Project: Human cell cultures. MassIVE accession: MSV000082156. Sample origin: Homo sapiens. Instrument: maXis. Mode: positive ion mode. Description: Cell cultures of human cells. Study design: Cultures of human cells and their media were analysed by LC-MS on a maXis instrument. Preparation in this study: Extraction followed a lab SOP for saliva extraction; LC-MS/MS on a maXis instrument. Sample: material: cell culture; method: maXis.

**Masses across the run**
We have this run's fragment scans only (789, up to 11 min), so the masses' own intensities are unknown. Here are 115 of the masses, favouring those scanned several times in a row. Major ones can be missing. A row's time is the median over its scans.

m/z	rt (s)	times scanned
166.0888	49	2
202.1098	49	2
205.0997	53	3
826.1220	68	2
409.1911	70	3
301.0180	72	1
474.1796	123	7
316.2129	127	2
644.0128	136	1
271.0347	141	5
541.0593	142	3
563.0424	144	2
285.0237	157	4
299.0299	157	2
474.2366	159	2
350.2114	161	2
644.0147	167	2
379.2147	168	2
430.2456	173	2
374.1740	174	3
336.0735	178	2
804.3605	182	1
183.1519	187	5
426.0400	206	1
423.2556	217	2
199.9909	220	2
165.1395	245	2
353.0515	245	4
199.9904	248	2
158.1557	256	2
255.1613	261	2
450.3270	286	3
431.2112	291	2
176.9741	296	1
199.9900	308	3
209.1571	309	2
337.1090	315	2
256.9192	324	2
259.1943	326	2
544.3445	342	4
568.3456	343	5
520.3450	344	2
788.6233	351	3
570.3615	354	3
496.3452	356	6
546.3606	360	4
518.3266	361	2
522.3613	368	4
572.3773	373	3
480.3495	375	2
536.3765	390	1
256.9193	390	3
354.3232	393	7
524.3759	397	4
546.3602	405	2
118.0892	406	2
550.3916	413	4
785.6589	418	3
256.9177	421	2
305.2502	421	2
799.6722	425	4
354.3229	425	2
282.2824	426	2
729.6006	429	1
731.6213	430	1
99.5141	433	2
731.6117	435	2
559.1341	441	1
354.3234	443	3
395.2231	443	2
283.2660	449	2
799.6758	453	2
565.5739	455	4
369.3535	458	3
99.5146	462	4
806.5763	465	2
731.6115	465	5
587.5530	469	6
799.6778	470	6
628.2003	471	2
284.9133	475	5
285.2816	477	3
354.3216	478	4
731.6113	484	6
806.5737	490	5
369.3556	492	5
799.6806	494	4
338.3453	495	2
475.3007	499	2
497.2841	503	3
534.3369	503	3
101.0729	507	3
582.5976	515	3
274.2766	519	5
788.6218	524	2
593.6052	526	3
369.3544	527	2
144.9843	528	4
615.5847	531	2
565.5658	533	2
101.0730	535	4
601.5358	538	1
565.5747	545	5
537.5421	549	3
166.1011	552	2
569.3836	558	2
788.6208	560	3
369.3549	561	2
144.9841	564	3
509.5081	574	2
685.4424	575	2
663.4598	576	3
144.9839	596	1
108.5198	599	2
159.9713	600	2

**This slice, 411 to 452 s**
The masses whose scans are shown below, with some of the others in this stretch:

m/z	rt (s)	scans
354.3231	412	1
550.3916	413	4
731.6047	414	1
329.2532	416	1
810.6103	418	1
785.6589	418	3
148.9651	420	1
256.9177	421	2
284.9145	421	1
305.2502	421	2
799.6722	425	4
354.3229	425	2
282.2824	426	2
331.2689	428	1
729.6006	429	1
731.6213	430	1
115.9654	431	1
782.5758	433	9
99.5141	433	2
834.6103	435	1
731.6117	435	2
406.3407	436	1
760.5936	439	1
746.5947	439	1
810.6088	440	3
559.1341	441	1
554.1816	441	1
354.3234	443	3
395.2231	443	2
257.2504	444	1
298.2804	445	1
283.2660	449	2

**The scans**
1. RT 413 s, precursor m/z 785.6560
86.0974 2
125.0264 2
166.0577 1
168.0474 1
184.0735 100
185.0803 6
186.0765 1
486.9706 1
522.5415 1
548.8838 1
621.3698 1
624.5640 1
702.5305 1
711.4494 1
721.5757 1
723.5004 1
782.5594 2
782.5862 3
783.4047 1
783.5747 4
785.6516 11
Level 3: SM 40:2;O2 | C45H89N2O6P | [M+H]+.
Peak formulas, by exact mass:
785.6516: C45H90N2O6P+ precursor
184.0735: C5H15NO4P+

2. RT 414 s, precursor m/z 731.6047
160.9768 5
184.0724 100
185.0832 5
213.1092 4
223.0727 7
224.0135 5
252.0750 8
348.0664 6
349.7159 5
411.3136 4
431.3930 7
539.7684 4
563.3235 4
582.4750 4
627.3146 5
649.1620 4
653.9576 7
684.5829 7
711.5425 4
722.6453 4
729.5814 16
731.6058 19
Tentative composition C41H84N2O6P+. Estimated probability 0.87. Class: Sphingolipids. This scan alone may not settle the call.
Peak formulas, by exact mass:
731.6058: C41H84N2O6P+ precursor
184.0724: C5H15NO4P+
160.9768: C3H2N2O4P+

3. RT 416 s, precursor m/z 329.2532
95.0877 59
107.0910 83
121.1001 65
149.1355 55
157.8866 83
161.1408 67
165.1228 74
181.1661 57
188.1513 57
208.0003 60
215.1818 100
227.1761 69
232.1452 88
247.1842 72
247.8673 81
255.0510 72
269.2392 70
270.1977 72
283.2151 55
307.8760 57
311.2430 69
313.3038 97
Tentative composition C22H33O2+. This scan alone may not settle the call.

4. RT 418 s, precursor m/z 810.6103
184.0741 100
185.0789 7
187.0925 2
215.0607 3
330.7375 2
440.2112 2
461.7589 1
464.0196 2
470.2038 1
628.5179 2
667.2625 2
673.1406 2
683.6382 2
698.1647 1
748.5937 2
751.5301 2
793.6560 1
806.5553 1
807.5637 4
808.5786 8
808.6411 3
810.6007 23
PC 38:4, C46H84NO8P, [M+H]+; phosphatidylcholine by its class-specific fragments.
Peak formulas, by exact mass:
810.6007: C46H85NO8P+ precursor
184.0741: C5H15NO4P+

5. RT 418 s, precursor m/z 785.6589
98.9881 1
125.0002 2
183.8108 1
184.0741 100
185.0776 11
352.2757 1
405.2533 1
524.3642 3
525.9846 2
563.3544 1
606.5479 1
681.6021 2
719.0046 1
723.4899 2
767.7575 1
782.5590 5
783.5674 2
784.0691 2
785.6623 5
Fragments are those of a sphingomyelin. Mass fits SM 40:2;O2, C45H89N2O6P, as [M+H]+. Sum composition; the individual chains are not resolved.
Peak formulas, by exact mass:
785.6623: C45H90N2O6P+ precursor
184.0741: C5H15NO4P+

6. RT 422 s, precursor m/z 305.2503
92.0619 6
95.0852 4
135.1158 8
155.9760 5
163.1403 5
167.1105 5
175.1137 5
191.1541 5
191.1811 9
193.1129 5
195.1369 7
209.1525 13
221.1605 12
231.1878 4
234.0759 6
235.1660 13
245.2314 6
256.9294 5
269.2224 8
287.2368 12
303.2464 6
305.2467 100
Composition C20H33O2+; not identified further.

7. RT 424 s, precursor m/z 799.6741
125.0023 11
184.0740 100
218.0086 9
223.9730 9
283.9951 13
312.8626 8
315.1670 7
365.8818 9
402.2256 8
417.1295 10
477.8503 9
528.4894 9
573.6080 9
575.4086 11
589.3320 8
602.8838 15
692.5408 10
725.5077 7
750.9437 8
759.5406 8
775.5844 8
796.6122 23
Lipid: SM 41:2;O2 (C46H91N2O6P, [M+H]+).
Peak formulas, by exact mass:
573.6080: C39H77N2+
184.0740: C5H15NO4P+

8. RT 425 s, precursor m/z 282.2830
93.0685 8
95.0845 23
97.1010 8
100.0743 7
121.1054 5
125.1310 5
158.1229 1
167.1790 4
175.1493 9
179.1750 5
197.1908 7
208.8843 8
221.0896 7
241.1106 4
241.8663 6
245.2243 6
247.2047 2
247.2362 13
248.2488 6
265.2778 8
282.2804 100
A weak lead: FA 18:1 amide, C18H35NO, [M+H]+. This scan alone may not settle the call. Estimated probability 0.63.
Peak formulas, by exact mass:
282.2804: C18H36NO+ precursor
197.1908: C13H25O+ loss of C5H11N
167.1790: C12H23+
100.0743: C5H10NO+
97.1010: C7H13+
95.0845: C7H11+
93.0685: C7H9+

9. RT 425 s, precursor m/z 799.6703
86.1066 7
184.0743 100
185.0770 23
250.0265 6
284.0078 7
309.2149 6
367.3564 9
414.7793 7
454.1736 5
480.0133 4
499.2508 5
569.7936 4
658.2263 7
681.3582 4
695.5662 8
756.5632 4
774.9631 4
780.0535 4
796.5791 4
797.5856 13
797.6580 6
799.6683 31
Level 3: SM 41:2;O2 | C46H91N2O6P | [M+H]+.
Peak formulas, by exact mass:
799.6683: C46H92N2O6P+ precursor
367.3564: C24H47O2+
184.0743: C5H15NO4P+

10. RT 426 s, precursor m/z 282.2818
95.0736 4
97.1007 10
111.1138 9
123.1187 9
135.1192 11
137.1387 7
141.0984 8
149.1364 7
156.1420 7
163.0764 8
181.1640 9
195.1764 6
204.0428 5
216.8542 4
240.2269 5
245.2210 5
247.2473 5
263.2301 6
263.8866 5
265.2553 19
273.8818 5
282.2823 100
Composition C18H36NO+; not identified further.

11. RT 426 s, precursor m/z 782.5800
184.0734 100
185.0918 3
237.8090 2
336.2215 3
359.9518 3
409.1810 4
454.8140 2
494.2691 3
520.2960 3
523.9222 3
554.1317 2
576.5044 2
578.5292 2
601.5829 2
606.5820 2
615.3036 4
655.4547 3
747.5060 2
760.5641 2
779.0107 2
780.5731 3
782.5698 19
A weak lead: PC 36:4, C44H80NO8P, [M+H]+. Estimated probability 0.51.
Peak formulas, by exact mass:
782.5698: C44H81NO8P+ precursor
184.0734: C5H15NO4P+

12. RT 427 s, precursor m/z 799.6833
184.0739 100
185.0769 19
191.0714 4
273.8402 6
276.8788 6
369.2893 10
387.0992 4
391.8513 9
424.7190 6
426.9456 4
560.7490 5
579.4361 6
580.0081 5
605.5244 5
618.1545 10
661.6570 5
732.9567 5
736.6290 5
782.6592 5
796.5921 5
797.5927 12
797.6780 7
Likely the lipid SM 41:2;O2 (C46H91N2O6P, [M+H]+). This scan alone may not settle the call. Estimated probability 0.72.
Peak formulas, by exact mass:
191.0714: C11H11O3+
184.0739: C5H15NO4P+

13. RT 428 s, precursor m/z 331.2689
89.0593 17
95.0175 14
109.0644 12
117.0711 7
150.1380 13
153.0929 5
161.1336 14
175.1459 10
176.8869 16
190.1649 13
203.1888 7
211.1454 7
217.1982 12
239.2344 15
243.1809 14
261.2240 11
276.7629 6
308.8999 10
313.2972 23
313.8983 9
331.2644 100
Tentative composition C22H35O2+. This scan alone may not settle the call.

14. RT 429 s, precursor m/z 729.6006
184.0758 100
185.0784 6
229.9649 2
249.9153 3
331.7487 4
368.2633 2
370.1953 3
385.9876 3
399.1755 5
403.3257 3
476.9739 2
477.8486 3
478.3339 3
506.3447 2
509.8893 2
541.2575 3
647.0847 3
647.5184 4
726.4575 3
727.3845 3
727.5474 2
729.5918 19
Tentative composition C41H82N2O6P+. Estimated probability 0.58.

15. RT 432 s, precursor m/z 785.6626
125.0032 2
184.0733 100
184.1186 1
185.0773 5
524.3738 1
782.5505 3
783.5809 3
Lipid: SM 40:2;O2 (C45H89N2O6P, [M+H]+).
Peak formulas, by exact mass:
184.0733: C5H15NO4P+

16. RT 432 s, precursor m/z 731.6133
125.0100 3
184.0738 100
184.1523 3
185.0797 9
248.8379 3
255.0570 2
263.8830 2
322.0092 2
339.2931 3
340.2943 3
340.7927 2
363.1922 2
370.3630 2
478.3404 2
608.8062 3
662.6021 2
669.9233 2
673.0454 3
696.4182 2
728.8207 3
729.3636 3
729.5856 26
SM 36:1;O2, C41H83N2O6P, [M+H]+; sphingomyelin by its class-specific fragments.
Peak formulas, by exact mass:
184.0738: C5H15NO4P+

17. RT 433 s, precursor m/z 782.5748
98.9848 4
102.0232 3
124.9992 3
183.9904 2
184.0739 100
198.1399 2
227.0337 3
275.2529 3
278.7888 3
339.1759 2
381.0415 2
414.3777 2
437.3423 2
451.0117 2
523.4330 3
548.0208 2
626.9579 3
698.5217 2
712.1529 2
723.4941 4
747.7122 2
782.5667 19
[M+H]+ of PC 36:4, C44H80NO8P. Estimated probability 0.94.
Peak formulas, by exact mass:
782.5667: C44H81NO8P+ precursor
184.0739: C5H15NO4P+

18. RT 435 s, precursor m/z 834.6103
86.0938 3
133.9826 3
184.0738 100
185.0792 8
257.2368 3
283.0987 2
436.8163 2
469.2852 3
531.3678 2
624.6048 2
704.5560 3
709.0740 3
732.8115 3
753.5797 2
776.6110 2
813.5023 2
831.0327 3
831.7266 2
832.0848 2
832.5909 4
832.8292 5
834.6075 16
Level 3: PC 40:6 | C48H84NO8P | [M+H]+.
Peak formulas, by exact mass:
834.6075: C48H85NO8P+ precursor
184.0738: C5H15NO4P+

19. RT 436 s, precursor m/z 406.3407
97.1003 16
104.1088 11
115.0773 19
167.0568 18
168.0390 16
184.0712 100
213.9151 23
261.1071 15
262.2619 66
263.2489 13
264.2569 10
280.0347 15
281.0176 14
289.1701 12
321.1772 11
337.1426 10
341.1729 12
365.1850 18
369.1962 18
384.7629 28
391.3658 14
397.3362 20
No confident match or formula.

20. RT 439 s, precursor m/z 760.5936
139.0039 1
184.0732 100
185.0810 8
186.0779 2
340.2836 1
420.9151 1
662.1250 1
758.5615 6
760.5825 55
[M+H]+ of PC 34:1, C42H82NO8P (rule-based lipid annotation). Only the total of carbons and double bonds is known.
Peak formulas, by exact mass:
760.5825: C42H83NO8P+ precursor
185.0810: C9H13O4+
184.0732: C5H15NO4P+

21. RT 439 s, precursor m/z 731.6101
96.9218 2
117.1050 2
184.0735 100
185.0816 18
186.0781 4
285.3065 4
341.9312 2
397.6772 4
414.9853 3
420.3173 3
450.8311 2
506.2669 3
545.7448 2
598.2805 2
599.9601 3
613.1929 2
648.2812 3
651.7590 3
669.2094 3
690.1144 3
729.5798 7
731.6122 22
[M+H]+ of SM 36:1;O2, C41H83N2O6P (rule-based lipid annotation).
Peak formulas, by exact mass:
731.6122: C41H84N2O6P+ precursor
184.0735: C5H15NO4P+

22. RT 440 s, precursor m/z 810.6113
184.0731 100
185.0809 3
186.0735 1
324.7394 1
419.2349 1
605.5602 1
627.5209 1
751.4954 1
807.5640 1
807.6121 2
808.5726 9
[M+H]+ of PC 38:4, C46H84NO8P (rule-based lipid annotation).
Peak formulas, by exact mass:
184.0731: C5H15NO4P+

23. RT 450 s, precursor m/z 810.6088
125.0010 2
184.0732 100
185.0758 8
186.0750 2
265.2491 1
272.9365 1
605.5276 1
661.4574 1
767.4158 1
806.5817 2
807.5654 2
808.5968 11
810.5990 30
Fragments are those of a phosphatidylcholine. Mass fits PC 38:4, C46H84NO8P, as [M+H]+.
Peak formulas, by exact mass:
810.5990: C46H85NO8P+ precursor
184.0732: C5H15NO4P+

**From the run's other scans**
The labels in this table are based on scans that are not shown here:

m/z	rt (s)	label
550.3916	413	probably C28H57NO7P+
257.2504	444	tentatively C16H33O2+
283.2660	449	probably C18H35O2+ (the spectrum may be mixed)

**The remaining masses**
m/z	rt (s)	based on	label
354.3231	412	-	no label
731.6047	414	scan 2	tentatively C41H84N2O6P+
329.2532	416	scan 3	tentatively C22H33O2+
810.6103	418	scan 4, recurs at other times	PC 38:4, C46H84NO8P [M+H]+ (perhaps background, or a peak's tail)
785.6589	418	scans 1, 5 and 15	SM 40:2;O2, C45H89N2O6P [M+H]+
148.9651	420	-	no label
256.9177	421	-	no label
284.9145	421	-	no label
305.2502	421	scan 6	probably C20H33O2+
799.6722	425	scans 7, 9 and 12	SM 41:2;O2, C46H91N2O6P [M+H]+
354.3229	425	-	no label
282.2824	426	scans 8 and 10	tentatively FA 18:1 amide, C18H35NO [M+H]+, usually a lab contaminant
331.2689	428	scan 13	tentatively C22H35O2+
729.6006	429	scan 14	tentatively C41H82N2O6P+
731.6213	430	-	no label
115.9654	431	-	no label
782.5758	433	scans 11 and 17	PC 36:4, C44H80NO8P [M+H]+
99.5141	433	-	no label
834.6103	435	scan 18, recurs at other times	PC 40:6, C48H84NO8P [M+H]+ (perhaps background, or a peak's tail)
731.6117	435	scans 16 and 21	SM 36:1;O2, C41H83N2O6P [M+H]+
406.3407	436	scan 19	no label
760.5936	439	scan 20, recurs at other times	PC 34:1, C42H82NO8P [M+H]+ (perhaps background, or a peak's tail)
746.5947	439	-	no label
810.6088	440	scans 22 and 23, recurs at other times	PC 38:4, C46H84NO8P [M+H]+ (perhaps background, or a peak's tail)
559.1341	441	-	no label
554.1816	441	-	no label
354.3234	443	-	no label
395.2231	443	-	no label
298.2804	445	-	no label